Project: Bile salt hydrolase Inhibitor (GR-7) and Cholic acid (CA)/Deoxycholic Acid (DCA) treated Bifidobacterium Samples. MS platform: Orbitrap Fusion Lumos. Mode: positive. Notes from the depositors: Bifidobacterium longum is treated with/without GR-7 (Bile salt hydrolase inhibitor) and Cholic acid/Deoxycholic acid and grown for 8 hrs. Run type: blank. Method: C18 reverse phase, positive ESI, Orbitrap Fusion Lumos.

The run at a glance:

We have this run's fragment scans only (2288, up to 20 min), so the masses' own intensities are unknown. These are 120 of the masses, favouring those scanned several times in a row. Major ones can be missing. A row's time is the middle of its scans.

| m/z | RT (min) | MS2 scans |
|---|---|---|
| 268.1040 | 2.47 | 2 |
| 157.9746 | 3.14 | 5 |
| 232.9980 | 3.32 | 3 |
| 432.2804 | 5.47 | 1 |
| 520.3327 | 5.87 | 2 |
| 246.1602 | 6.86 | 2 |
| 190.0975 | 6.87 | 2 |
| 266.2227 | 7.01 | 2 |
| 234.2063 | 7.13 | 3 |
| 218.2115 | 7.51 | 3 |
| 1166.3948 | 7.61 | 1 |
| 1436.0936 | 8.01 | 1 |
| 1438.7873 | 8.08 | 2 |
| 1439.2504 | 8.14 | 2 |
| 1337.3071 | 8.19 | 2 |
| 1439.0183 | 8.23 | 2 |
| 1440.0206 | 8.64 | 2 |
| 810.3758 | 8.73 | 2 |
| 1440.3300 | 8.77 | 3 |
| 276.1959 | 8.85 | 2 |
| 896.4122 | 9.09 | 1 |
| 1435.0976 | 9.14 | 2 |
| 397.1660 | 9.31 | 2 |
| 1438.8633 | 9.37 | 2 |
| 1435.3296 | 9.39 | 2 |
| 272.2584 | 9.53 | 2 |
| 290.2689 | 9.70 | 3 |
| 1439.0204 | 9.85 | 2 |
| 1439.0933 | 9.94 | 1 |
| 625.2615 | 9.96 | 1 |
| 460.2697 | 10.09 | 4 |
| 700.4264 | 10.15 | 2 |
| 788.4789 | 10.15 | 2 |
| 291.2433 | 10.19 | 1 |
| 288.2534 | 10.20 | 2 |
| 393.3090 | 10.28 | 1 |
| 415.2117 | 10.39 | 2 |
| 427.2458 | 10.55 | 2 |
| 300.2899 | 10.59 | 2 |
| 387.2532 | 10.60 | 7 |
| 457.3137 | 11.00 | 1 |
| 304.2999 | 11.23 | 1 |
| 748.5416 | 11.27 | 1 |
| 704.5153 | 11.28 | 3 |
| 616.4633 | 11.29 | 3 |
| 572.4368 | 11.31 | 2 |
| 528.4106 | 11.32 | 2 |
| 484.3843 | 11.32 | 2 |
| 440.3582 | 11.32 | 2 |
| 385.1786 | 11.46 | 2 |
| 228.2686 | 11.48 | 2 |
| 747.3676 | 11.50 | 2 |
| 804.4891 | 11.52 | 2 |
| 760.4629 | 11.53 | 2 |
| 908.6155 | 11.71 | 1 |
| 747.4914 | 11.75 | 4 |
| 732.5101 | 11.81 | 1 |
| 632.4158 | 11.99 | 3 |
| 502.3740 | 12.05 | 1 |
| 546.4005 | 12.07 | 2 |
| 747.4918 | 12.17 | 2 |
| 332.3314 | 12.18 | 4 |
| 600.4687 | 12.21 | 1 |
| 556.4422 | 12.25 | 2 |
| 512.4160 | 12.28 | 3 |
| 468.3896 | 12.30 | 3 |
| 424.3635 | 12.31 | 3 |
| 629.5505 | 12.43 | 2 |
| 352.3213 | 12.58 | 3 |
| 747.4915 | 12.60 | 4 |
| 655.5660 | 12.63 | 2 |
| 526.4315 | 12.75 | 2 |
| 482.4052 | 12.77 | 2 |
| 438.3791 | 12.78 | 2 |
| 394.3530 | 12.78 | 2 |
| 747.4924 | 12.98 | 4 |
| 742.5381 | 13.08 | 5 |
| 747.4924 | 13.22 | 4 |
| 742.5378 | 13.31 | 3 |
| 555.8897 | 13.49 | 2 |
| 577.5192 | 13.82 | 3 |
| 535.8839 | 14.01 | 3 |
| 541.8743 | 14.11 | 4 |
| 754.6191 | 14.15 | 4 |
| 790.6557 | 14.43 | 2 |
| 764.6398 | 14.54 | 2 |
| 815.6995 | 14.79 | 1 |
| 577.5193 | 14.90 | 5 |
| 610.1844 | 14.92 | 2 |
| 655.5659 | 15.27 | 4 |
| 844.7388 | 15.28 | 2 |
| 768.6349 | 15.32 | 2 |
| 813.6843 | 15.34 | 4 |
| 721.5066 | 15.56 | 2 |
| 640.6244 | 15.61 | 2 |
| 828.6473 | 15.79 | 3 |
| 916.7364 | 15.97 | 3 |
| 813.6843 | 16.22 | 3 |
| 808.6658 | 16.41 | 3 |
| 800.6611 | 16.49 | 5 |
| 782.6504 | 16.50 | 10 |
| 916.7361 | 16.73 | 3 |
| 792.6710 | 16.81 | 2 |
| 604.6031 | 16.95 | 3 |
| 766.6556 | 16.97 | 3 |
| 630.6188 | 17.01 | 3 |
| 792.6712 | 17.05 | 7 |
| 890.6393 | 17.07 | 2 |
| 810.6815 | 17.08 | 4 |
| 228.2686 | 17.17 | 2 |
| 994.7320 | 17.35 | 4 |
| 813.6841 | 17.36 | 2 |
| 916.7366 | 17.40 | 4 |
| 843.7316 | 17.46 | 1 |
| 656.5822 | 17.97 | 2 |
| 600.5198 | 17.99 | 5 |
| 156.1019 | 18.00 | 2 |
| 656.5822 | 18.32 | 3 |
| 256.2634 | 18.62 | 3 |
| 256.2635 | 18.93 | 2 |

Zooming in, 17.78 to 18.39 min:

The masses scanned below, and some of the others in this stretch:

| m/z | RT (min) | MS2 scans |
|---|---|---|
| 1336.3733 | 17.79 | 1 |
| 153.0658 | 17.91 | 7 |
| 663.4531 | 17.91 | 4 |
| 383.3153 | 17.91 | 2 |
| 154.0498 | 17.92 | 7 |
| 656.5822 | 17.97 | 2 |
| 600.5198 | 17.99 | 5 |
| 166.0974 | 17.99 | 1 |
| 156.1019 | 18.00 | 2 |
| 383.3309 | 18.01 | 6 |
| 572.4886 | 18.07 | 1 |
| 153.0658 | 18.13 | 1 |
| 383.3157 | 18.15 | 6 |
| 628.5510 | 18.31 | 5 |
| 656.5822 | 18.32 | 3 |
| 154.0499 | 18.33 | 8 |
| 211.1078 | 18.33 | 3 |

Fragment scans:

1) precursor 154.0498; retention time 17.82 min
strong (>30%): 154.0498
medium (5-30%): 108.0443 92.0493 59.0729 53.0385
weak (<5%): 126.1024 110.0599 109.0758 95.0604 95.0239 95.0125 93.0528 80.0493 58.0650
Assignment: C7H8NO3+; most likely C7H7NO3 as [M+H]+. No structure assigned.
Peak formulas, by exact mass: m/z 53.0385 C4H5+ | m/z 80.0493 C5H6N+ (loss of C2H2O3) | m/z 92.0493 C6H6N+ (loss of CH2O3) | m/z 95.0125 C5H3O2+ (loss of C2H5NO) | m/z 108.0443 C6H6NO+ (loss of CH2O2) | m/z 110.0599 C6H8NO+ (loss of CO2) | m/z 154.0498 precursor

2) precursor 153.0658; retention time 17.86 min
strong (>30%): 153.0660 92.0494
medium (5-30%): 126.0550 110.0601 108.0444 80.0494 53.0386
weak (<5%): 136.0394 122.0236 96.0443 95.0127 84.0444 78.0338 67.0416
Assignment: [M+H]+ of C7H8N2O2: N1-Methyl-2-pyridone-5-carboxamide, Cn1cc(C(N)=O)ccc1=O, or an isomer much like it. Likely class: Pyridines and derivatives.
Peak formulas, by exact mass: m/z 53.0386 C4H5+ | m/z 78.0338 C5H4N+ (loss of C2H5NO2) | m/z 80.0494 C5H6N+ (loss of C2H3NO2) | m/z 84.0444 C4H6NO+ (loss of C3H3NO) | m/z 92.0494 C6H6N+ (loss of CH3NO2) | m/z 95.0127 C5H3O2+ (loss of C2H6N2) | m/z 96.0443 C5H6NO+ (loss of C2H3NO) | m/z 108.0444 C6H6NO+ (loss of CH3NO) | m/z 110.0601 C6H8NO+ (loss of HNCO) | m/z 122.0236 C6H4NO2+ (loss of CH5N) | m/z 126.0550 C6H8NO2+ (loss of HCN) | m/z 136.0394 C7H6NO2+ (loss of NH3) | m/z 153.0660 precursor
Chance of each structure for C7H8N2O2 [M+H]+: N1-Methyl-2-pyridone-5-carboxamide, Cn1cc(C(N)=O)ccc1=O: 0.48 | something else: 0.52

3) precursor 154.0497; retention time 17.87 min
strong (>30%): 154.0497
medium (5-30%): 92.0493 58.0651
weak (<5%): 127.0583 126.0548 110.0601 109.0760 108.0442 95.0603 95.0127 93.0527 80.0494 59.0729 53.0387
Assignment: C7H8NO3+; most likely C7H7NO3 as [M+H]+. No structure assigned.
Peak formulas, by exact mass: m/z 53.0387 C4H5+ | m/z 80.0494 C5H6N+ (loss of C2H2O3) | m/z 92.0493 C6H6N+ (loss of CH2O3) | m/z 95.0127 C5H3O2+ (loss of C2H5NO) | m/z 108.0442 C6H6NO+ (loss of CH2O2) | m/z 110.0601 C6H8NO+ (loss of CO2) | m/z 126.0548 C6H8NO2+ (loss of CO) | m/z 154.0497 precursor

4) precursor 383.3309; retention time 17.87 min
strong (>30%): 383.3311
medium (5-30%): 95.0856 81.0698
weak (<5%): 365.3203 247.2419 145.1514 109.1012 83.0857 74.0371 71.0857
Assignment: Composition C27H43O+; not identified further. Likely class: Steroids and steroid derivatives.
Peak formulas, by exact mass: m/z 71.0857 C5H11+ | m/z 81.0698 C6H9+ | m/z 83.0857 C6H11+ | m/z 95.0856 C7H11+ | m/z 109.1012 C8H13+ | m/z 247.2419 C18H31+ | m/z 365.3203 C27H41+ (loss of H2O) | m/z 383.3311 precursor

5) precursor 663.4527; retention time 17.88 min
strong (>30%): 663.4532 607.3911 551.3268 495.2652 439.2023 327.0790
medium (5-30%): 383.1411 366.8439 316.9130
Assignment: C42H63O4P, [M+H]+: Tris(2,4-di-tert-butylphenyl)phosphate or an isomer (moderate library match). CC(C)(C)c1ccc(OP(=O)(Oc2ccc(C(C)(C)C)cc2C(C)(C)C)Oc2ccc(C(C)(C)C)cc2C(C)(C)C)c(C(C)(C)C)c1.
Peak formulas, by exact mass: m/z 383.1411 C22H24O4P+ | m/z 439.2023 C26H32O4P+ | m/z 495.2652 C30H40O4P+ | m/z 551.3268 C34H48O4P+ | m/z 607.3911 C38H56O4P+ (loss of C4H8) | m/z 663.4532 precursor

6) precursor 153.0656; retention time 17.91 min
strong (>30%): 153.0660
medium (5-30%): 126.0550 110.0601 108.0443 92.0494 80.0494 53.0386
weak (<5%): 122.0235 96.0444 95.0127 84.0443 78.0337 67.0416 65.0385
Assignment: [M+H]+ of C7H8N2O2. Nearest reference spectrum N1-Methyl-2-pyridone-5-carboxamide, Cn1cc(C(=N)O)ccc1=O; the fit is partial, so an isomer is as likely. The spectrum does not separate it from Cn1ccc(=O)c(C(=N)O)c1.
Peak formulas, by exact mass: m/z 53.0386 C4H5+ | m/z 65.0385 C5H5+ (loss of C2H4N2O2) | m/z 78.0337 C5H4N+ (loss of C2H5NO2) | m/z 80.0494 C5H6N+ (loss of C2H3NO2) | m/z 84.0443 C4H6NO+ (loss of C3H3NO) | m/z 92.0494 C6H6N+ (loss of CH3NO2) | m/z 108.0443 C6H6NO+ (loss of CH3NO) | m/z 110.0601 C6H8NO+ (loss of HNCO) | m/z 122.0235 C6H4NO2+ (loss of CH5N) | m/z 153.0660 precursor

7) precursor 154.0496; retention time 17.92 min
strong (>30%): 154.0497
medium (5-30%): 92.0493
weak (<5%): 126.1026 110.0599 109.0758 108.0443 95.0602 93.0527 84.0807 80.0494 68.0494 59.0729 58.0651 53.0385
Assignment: C7H8NO3+; most likely C7H7NO3 as [M+H]+. No structure assigned.
Peak formulas, by exact mass: m/z 53.0385 C4H5+ | m/z 68.0494 C4H6N+ (loss of C3H2O3) | m/z 80.0494 C5H6N+ (loss of C2H2O3) | m/z 92.0493 C6H6N+ (loss of CH2O3) | m/z 108.0443 C6H6NO+ (loss of CH2O2) | m/z 110.0599 C6H8NO+ (loss of CO2) | m/z 154.0497 precursor

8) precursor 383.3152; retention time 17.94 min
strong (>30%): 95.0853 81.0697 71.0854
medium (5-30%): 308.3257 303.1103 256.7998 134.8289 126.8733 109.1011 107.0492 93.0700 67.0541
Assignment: Composition C23H43O4+; not identified further. Possibly formed in the source.
Peak formulas, by exact mass: m/z 67.0541 C5H7+ | m/z 71.0854 C5H11+ | m/z 81.0697 C6H9+ | m/z 93.0700 C7H9+ | m/z 95.0853 C7H11+ | m/z 107.0492 C7H7O+ | m/z 109.1011 C8H13+

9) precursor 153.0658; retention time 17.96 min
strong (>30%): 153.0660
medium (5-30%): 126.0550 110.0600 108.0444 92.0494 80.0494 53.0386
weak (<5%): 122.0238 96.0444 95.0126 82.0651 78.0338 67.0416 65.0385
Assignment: [M+H]+ of C7H8N2O2. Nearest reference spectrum N1-Methyl-2-pyridone-5-carboxamide, Cn1cc(C(=N)O)ccc1=O; the fit is partial, so an isomer is as likely. Belongs to Organoheterocyclic compounds / Pyridines and derivatives.
Peak formulas, by exact mass: m/z 53.0386 C4H5+ | m/z 65.0385 C5H5+ (loss of C2H4N2O2) | m/z 78.0338 C5H4N+ (loss of C2H5NO2) | m/z 80.0494 C5H6N+ (loss of C2H3NO2) | m/z 82.0651 C5H8N+ (loss of C2HNO2) | m/z 92.0494 C6H6N+ (loss of CH3NO2) | m/z 108.0444 C6H6NO+ (loss of CH3NO) | m/z 110.0600 C6H8NO+ (loss of HNCO) | m/z 122.0238 C6H4NO2+ (loss of CH5N) | m/z 153.0660 precursor

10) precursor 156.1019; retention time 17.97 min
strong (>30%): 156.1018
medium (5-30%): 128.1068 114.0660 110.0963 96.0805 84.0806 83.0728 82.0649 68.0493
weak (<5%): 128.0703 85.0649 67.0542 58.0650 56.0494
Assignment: Composition C8H14NO2+; not identified further.
Peak formulas, by exact mass: m/z 56.0494 C3H6N+ | m/z 58.0650 C3H8N+ (loss of C5H6O2) | m/z 67.0542 C5H7+ (loss of C3H7NO2) | m/z 68.0493 C4H6N+ (loss of C4H8O2) | m/z 82.0649 C5H8N+ (loss of C3H6O2) | m/z 84.0806 C5H10N+ (loss of C3H4O2) | m/z 85.0649 C5H9O+ (loss of C3H5NO) | m/z 96.0805 C6H10N+ (loss of C2H4O2) | m/z 110.0963 C7H12N+ (loss of CH2O2) | m/z 128.0703 C6H10NO2+ (loss of C2H4) | m/z 128.1068 C7H14NO+ (loss of CO) | m/z 156.1018 precursor

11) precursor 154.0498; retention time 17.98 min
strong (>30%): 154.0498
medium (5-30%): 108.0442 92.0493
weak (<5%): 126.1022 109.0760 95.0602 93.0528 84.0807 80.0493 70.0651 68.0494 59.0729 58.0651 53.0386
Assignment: C7H8NO3+; most likely C7H7NO3 as [M+H]+. No structure assigned.
Peak formulas, by exact mass: m/z 53.0386 C4H5+ | m/z 68.0494 C4H6N+ (loss of C3H2O3) | m/z 70.0651 C4H8N+ (loss of C3O3) | m/z 80.0493 C5H6N+ (loss of C2H2O3) | m/z 92.0493 C6H6N+ (loss of CH2O3) | m/z 108.0442 C6H6NO+ (loss of CH2O2) | m/z 154.0498 precursor

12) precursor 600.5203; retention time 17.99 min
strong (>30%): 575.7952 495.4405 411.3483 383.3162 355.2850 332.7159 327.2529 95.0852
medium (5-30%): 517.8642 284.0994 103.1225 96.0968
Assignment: [M+NH4]+ of TG 32:0, C35H66O6 (rule-based lipid annotation).
Peak formulas, by exact mass: m/z 95.0852 C7H11+ | m/z 327.2529 C19H35O4+ | m/z 383.3162 C23H43O4+ | m/z 495.4405 C31H59O4+

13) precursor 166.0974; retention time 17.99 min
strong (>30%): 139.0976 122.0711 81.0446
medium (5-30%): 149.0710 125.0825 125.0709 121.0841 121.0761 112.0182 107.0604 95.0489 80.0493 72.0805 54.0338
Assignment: C8H12N3O+; most likely C8H11N3O as [M+H]+. No structure assigned.
Peak formulas, by exact mass: m/z 54.0338 C3H4N+ | m/z 72.0805 C4H10N+ (loss of C4H2N2O) | m/z 80.0493 C5H6N+ (loss of C3H6N2O) | m/z 81.0446 C4H5N2+ (loss of C4H7NO) | m/z 95.0489 C6H7O+ (loss of C2H5N3) | m/z 107.0604 C6H7N2+ (loss of C2H5NO) | m/z 121.0761 C7H9N2+ (loss of CH3NO) | m/z 122.0711 C6H8N3+ (loss of C2H4O) | m/z 125.0709 C6H9N2O+ (loss of C2H3N) | m/z 149.0710 C8H9N2O+ (loss of NH3)

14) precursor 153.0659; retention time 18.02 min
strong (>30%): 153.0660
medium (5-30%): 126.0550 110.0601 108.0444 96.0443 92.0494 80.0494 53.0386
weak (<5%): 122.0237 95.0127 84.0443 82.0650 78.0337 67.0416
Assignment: Formula C7H8N2O2, ion [M+H]+. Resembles N1-Methyl-2-pyridone-5-carboxamide (C(=N)(O)c1ccc(=O)n(C)c1) but not peak for peak; possibly an isomer. Belongs to Organoheterocyclic compounds / Pyridines and derivatives.
Peak formulas, by exact mass: m/z 53.0386 C4H5+ | m/z 78.0337 C5H4N+ (loss of C2H5NO2) | m/z 80.0494 C5H6N+ (loss of C2H3NO2) | m/z 82.0650 C5H8N+ (loss of C2HNO2) | m/z 84.0443 C4H6NO+ (loss of C3H3NO) | m/z 92.0494 C6H6N+ (loss of CH3NO2) | m/z 108.0444 C6H6NO+ (loss of CH3NO) | m/z 110.0601 C6H8NO+ (loss of HNCO) | m/z 122.0237 C6H4NO2+ (loss of CH5N) | m/z 153.0660 precursor

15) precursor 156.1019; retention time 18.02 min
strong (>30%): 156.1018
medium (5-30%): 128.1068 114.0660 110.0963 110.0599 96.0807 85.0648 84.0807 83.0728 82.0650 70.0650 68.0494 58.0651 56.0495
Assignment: Composition C8H14NO2+; not identified further.
Peak formulas, by exact mass: m/z 56.0495 C3H6N+ | m/z 58.0651 C3H8N+ (loss of C5H6O2) | m/z 68.0494 C4H6N+ (loss of C4H8O2) | m/z 70.0650 C4H8N+ (loss of C4H6O2) | m/z 82.0650 C5H8N+ (loss of C3H6O2) | m/z 84.0807 C5H10N+ (loss of C3H4O2) | m/z 85.0648 C5H9O+ (loss of C3H5NO) | m/z 96.0807 C6H10N+ (loss of C2H4O2) | m/z 110.0599 C6H8NO+ (loss of C2H6O) | m/z 110.0963 C7H12N+ (loss of CH2O2) | m/z 128.1068 C7H14NO+ (loss of CO) | m/z 156.1018 precursor

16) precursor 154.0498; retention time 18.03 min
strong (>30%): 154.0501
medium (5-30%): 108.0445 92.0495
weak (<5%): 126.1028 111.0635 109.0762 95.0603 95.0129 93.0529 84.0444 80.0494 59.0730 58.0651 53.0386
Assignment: C7H8NO3+; most likely C7H7NO3 as [M+H]+. No structure assigned.
Peak formulas, by exact mass: m/z 53.0386 C4H5+ | m/z 80.0494 C5H6N+ (loss of C2H2O3) | m/z 84.0444 C4H6NO+ (loss of C3H2O2) | m/z 92.0495 C6H6N+ (loss of CH2O3) | m/z 95.0129 C5H3O2+ (loss of C2H5NO) | m/z 108.0445 C6H6NO+ (loss of CH2O2) | m/z 154.0501 precursor

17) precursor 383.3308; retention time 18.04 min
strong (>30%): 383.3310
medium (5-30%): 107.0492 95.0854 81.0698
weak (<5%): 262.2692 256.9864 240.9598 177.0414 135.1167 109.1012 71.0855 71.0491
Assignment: Composition C27H43O+; not identified further. Likely class: Steroids and steroid derivatives.
Peak formulas, by exact mass: m/z 71.0491 C4H7O+ | m/z 71.0855 C5H11+ | m/z 81.0698 C6H9+ | m/z 95.0854 C7H11+ | m/z 107.0492 C7H7O+ | m/z 109.1012 C8H13+ | m/z 135.1167 C10H15+ | m/z 383.3310 precursor

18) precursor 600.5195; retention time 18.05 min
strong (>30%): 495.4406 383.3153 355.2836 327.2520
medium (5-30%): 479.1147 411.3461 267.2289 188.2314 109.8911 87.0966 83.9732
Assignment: triacylglycerol; TG 32:0; C35H66O6; [M+NH4]+.
Peak formulas, by exact mass: m/z 327.2520 C19H35O4+ | m/z 355.2836 C21H39O4+ | m/z 383.3153 C23H43O4+ | m/z 411.3461 C25H47O4+ | m/z 495.4406 C31H59O4+

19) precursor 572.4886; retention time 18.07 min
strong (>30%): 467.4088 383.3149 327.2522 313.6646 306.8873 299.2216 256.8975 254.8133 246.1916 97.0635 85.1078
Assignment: Lipid: TG 30:0 (C33H62O6, [M+NH4]+).
Peak formulas, by exact mass: m/z 299.2216 C17H31O4+ | m/z 327.2522 C19H35O4+ | m/z 383.3149 C23H43O4+ | m/z 467.4088 C29H55O4+

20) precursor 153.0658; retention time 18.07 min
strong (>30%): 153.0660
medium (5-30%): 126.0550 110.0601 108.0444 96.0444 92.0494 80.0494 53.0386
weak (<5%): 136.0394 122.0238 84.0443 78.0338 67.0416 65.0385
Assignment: C7H8N2O2, [M+H]+: N1-Methyl-2-pyridone-5-carboxamide or an isomer (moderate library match). c1(C(=N)O)ccc(=O)n(C)c1. Class: Organoheterocyclic compounds > Pyridines and derivatives.
Peak formulas, by exact mass: m/z 53.0386 C4H5+ | m/z 65.0385 C5H5+ (loss of C2H4N2O2) | m/z 78.0338 C5H4N+ (loss of C2H5NO2) | m/z 80.0494 C5H6N+ (loss of C2H3NO2) | m/z 84.0443 C4H6NO+ (loss of C3H3NO) | m/z 92.0494 C6H6N+ (loss of CH3NO2) | m/z 108.0444 C6H6NO+ (loss of CH3NO) | m/z 110.0601 C6H8NO+ (loss of HNCO) | m/z 122.0238 C6H4NO2+ (loss of CH5N) | m/z 136.0394 C7H6NO2+ (loss of NH3) | m/z 153.0660 precursor

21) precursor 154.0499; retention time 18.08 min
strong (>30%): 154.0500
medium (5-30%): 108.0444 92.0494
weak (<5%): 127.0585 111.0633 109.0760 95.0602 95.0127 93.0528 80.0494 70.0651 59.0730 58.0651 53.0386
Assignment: C7H8NO3+; most likely C7H7NO3 as [M+H]+. No structure assigned.
Peak formulas, by exact mass: m/z 53.0386 C4H5+ | m/z 70.0651 C4H8N+ (loss of C3O3) | m/z 80.0494 C5H6N+ (loss of C2H2O3) | m/z 92.0494 C6H6N+ (loss of CH2O3) | m/z 95.0127 C5H3O2+ (loss of C2H5NO) | m/z 108.0444 C6H6NO+ (loss of CH2O2) | m/z 154.0500 precursor

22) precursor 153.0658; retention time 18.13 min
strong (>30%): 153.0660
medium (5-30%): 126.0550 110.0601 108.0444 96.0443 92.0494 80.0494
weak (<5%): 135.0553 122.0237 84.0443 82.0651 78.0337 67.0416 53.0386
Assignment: [M+H]+ of C7H8N2O2: N1-Methyl-2-pyridone-5-carboxamide, Cn1cc(C(N)=O)ccc1=O, or an isomer much like it. Likely class: Pyridines and derivatives.
Peak formulas, by exact mass: m/z 53.0386 C4H5+ | m/z 78.0337 C5H4N+ (loss of C2H5NO2) | m/z 80.0494 C5H6N+ (loss of C2H3NO2) | m/z 82.0651 C5H8N+ (loss of C2HNO2) | m/z 84.0443 C4H6NO+ (loss of C3H3NO) | m/z 92.0494 C6H6N+ (loss of CH3NO2) | m/z 96.0443 C5H6NO+ (loss of C2H3NO) | m/z 108.0444 C6H6NO+ (loss of CH3NO) | m/z 110.0601 C6H8NO+ (loss of HNCO) | m/z 122.0237 C6H4NO2+ (loss of CH5N) | m/z 126.0550 C6H8NO2+ (loss of HCN) | m/z 135.0553 C7H7N2O+ (loss of H2O) | m/z 153.0660 precursor
Chance of each structure for C7H8N2O2 [M+H]+: N1-Methyl-2-pyridone-5-carboxamide, Cn1cc(C(N)=O)ccc1=O: 0.48 | something else: 0.52

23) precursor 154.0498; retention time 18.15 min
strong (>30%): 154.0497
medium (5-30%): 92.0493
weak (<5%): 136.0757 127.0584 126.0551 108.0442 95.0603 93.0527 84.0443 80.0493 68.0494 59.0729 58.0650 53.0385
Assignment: C7H8NO3+; most likely C7H7NO3 as [M+H]+. No structure assigned.
Peak formulas, by exact mass: m/z 53.0385 C4H5+ | m/z 68.0494 C4H6N+ (loss of C3H2O3) | m/z 80.0493 C5H6N+ (loss of C2H2O3) | m/z 84.0443 C4H6NO+ (loss of C3H2O2) | m/z 92.0493 C6H6N+ (loss of CH2O3) | m/z 108.0442 C6H6NO+ (loss of CH2O2) | m/z 126.0551 C6H8NO2+ (loss of CO) | m/z 154.0497 precursor

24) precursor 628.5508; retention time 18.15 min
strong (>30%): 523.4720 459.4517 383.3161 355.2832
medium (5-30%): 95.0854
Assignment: Tentative composition C37H74NO6+.
Peak formulas, by exact mass: m/z 95.0854 C7H11+ | m/z 355.2832 C21H39O4+ | m/z 383.3161 C23H43O4+ | m/z 523.4720 C33H63O4+

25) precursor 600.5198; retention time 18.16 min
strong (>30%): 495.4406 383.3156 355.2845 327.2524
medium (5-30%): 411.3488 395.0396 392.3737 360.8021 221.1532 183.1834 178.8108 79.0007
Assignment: Lipid: TG 32:0 (C35H66O6, [M+NH4]+). Only the total of carbons and double bonds is known.
Peak formulas, by exact mass: m/z 221.1532 C14H21O2+ | m/z 327.2524 C19H35O4+ | m/z 355.2845 C21H39O4+ | m/z 383.3156 C23H43O4+ | m/z 495.4406 C31H59O4+

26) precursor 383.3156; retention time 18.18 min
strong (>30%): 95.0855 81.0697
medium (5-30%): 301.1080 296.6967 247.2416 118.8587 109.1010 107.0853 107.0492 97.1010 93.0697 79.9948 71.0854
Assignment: Composition C23H43O4+; not identified further. Possibly formed in the source.
Peak formulas, by exact mass: m/z 71.0854 C5H11+ | m/z 81.0697 C6H9+ | m/z 93.0697 C7H9+ | m/z 95.0855 C7H11+ | m/z 97.1010 C7H13+ | m/z 107.0492 C7H7O+ | m/z 107.0853 C8H11+ | m/z 109.1010 C8H13+ | m/z 247.2416 C18H31+

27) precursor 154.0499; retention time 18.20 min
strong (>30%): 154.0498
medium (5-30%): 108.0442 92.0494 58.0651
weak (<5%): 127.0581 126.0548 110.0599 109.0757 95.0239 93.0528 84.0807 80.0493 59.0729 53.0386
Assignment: C7H8NO3+; most likely C7H7NO3 as [M+H]+. No structure assigned.
Peak formulas, by exact mass: m/z 53.0386 C4H5+ | m/z 80.0493 C5H6N+ (loss of C2H2O3) | m/z 92.0494 C6H6N+ (loss of CH2O3) | m/z 108.0442 C6H6NO+ (loss of CH2O2) | m/z 110.0599 C6H8NO+ (loss of CO2) | m/z 126.0548 C6H8NO2+ (loss of CO) | m/z 154.0498 precursor

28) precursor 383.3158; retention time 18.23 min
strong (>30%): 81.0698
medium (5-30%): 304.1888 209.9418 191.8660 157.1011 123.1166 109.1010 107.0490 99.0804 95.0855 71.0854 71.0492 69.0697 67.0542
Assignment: Composition C23H43O4+; not identified further. Possibly formed in the source.
Peak formulas, by exact mass: m/z 67.0542 C5H7+ | m/z 69.0697 C5H9+ | m/z 71.0492 C4H7O+ | m/z 71.0854 C5H11+ | m/z 81.0698 C6H9+ | m/z 95.0855 C7H11+ | m/z 99.0804 C6H11O+ | m/z 107.0490 C7H7O+ | m/z 109.1010 C8H13+ | m/z 123.1166 C9H15+ | m/z 157.1011 C12H13+

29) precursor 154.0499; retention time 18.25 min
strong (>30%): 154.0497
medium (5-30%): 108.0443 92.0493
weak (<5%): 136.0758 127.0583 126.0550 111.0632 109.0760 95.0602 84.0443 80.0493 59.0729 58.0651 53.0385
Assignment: C7H8NO3+; most likely C7H7NO3 as [M+H]+. No structure assigned.
Peak formulas, by exact mass: m/z 53.0385 C4H5+ | m/z 80.0493 C5H6N+ (loss of C2H2O3) | m/z 84.0443 C4H6NO+ (loss of C3H2O2) | m/z 92.0493 C6H6N+ (loss of CH2O3) | m/z 108.0443 C6H6NO+ (loss of CH2O2) | m/z 126.0550 C6H8NO2+ (loss of CO) | m/z 154.0497 precursor

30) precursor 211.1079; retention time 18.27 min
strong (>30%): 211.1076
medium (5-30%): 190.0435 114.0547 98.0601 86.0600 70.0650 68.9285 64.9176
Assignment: C10H15N2O3+; most likely C10H14N2O3 as [M+H]+. No structure assigned. Likely class: Carboxylic acids and derivatives.
Peak formulas, by exact mass: m/z 70.0650 C4H8N+ | m/z 86.0600 C4H8NO+ | m/z 98.0601 C5H8NO+ | m/z 114.0547 C5H8NO2+ (loss of C5H7NO) | m/z 211.1076 precursor
Chance of each structure for C10H14N2O3 [M+H]+: Cyclic-Pro-hyp, O=C1C2CC(O)CN2C(=O)C2CCCN12: 0.51 | something else: 0.49

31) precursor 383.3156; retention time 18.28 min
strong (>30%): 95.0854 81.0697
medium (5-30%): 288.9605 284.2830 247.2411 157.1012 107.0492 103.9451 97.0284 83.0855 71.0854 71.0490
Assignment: Composition C23H43O4+; not identified further. Possibly formed in the source.
Peak formulas, by exact mass: m/z 71.0490 C4H7O+ | m/z 71.0854 C5H11+ | m/z 81.0697 C6H9+ | m/z 83.0855 C6H11+ | m/z 95.0854 C7H11+ | m/z 97.0284 C5H5O2+ | m/z 107.0492 C7H7O+ | m/z 157.1012 C12H13+ | m/z 247.2411 C18H31+

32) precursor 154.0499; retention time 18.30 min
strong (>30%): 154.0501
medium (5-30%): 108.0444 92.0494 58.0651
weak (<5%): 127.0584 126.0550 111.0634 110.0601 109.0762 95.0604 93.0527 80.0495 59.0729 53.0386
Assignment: C7H8NO3+; most likely C7H7NO3 as [M+H]+. No structure assigned.
Peak formulas, by exact mass: m/z 53.0386 C4H5+ | m/z 80.0495 C5H6N+ (loss of C2H2O3) | m/z 92.0494 C6H6N+ (loss of CH2O3) | m/z 108.0444 C6H6NO+ (loss of CH2O2) | m/z 110.0601 C6H8NO+ (loss of CO2) | m/z 126.0550 C6H8NO2+ (loss of CO) | m/z 154.0501 precursor

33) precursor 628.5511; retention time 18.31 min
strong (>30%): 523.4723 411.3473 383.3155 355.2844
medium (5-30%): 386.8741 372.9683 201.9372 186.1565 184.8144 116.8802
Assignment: C37H74NO6+; most likely C37H70O6 as [M+NH4]+. No structure assigned. Likely class: Glycerolipids.
Peak formulas, by exact mass: m/z 355.2844 C21H39O4+ | m/z 383.3155 C23H43O4+ | m/z 411.3473 C25H47O4+ | m/z 523.4723 C33H63O4+

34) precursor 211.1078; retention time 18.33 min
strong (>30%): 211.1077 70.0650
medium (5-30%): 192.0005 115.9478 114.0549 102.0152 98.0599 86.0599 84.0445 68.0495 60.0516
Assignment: C10H15N2O3+; most likely C10H14N2O3 as [M+H]+. No structure assigned. Likely class: Carboxylic acids and derivatives.
Peak formulas, by exact mass: m/z 68.0495 C4H6N+ | m/z 70.0650 C4H8N+ | m/z 84.0445 C4H6NO+ | m/z 86.0599 C4H8NO+ | m/z 98.0599 C5H8NO+ | m/z 114.0549 C5H8NO2+ (loss of C5H7NO) | m/z 211.1077 precursor
Chance of each structure for C10H14N2O3 [M+H]+: Cyclic-Pro-hyp, O=C1C2CC(O)CN2C(=O)C2CCCN12: 0.51 | something else: 0.49

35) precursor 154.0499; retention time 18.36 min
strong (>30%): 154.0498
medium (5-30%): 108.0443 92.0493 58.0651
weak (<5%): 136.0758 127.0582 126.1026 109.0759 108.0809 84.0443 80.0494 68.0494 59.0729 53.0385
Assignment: C7H8NO3+; most likely C7H7NO3 as [M+H]+. No structure assigned.
Peak formulas, by exact mass: m/z 53.0385 C4H5+ | m/z 68.0494 C4H6N+ (loss of C3H2O3) | m/z 80.0494 C5H6N+ (loss of C2H2O3) | m/z 84.0443 C4H6NO+ (loss of C3H2O2) | m/z 92.0493 C6H6N+ (loss of CH2O3) | m/z 108.0443 C6H6NO+ (loss of CH2O2) | m/z 154.0498 precursor

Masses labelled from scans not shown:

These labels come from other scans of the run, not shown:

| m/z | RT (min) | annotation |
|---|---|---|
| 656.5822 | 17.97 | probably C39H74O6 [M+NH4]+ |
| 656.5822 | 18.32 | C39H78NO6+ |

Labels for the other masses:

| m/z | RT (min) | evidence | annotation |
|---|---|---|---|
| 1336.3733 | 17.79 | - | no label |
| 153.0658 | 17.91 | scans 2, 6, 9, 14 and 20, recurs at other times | N1-Methyl-2-pyridone-5-carboxamide or an isomer, C7H8N2O2 [M+H]+ (perhaps background, or a peak's tail) |
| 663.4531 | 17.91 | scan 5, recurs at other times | tentatively Tris(2,4-di-tert-butylphenyl)phosphate or an isomer, C42H63O4P [M+H]+, usually a lab contaminant (perhaps background, or a peak's tail) |
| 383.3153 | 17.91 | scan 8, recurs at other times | C23H43O4+ (perhaps background, or a peak's tail) |
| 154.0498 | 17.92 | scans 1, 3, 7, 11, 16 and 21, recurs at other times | probably C7H7NO3 [M+H]+ (perhaps background, or a peak's tail) |
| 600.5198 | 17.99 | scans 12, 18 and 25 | TG 32:0, C35H66O6 [M+NH4]+ |
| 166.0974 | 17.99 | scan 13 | probably C8H11N3O [M+H]+ |
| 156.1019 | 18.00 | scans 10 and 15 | C8H14NO2+ |
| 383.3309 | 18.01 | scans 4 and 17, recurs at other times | C27H43O+ (perhaps background, or a peak's tail) |
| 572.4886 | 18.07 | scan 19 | TG 30:0, C33H62O6 [M+NH4]+ |
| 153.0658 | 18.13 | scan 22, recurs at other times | N1-Methyl-2-pyridone-5-carboxamide or an isomer, C7H8N2O2 [M+H]+ (perhaps background, or a peak's tail) |
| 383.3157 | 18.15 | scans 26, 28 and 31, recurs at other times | C23H43O4+ (perhaps background, or a peak's tail) |
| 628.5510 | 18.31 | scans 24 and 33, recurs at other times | probably C37H70O6 [M+NH4]+ (perhaps background, or a peak's tail) |
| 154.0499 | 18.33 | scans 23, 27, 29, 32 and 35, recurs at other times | probably C7H7NO3 [M+H]+ (perhaps background, or a peak's tail) |
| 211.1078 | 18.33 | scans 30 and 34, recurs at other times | probably C10H14N2O3 [M+H]+ (perhaps background, or a peak's tail) |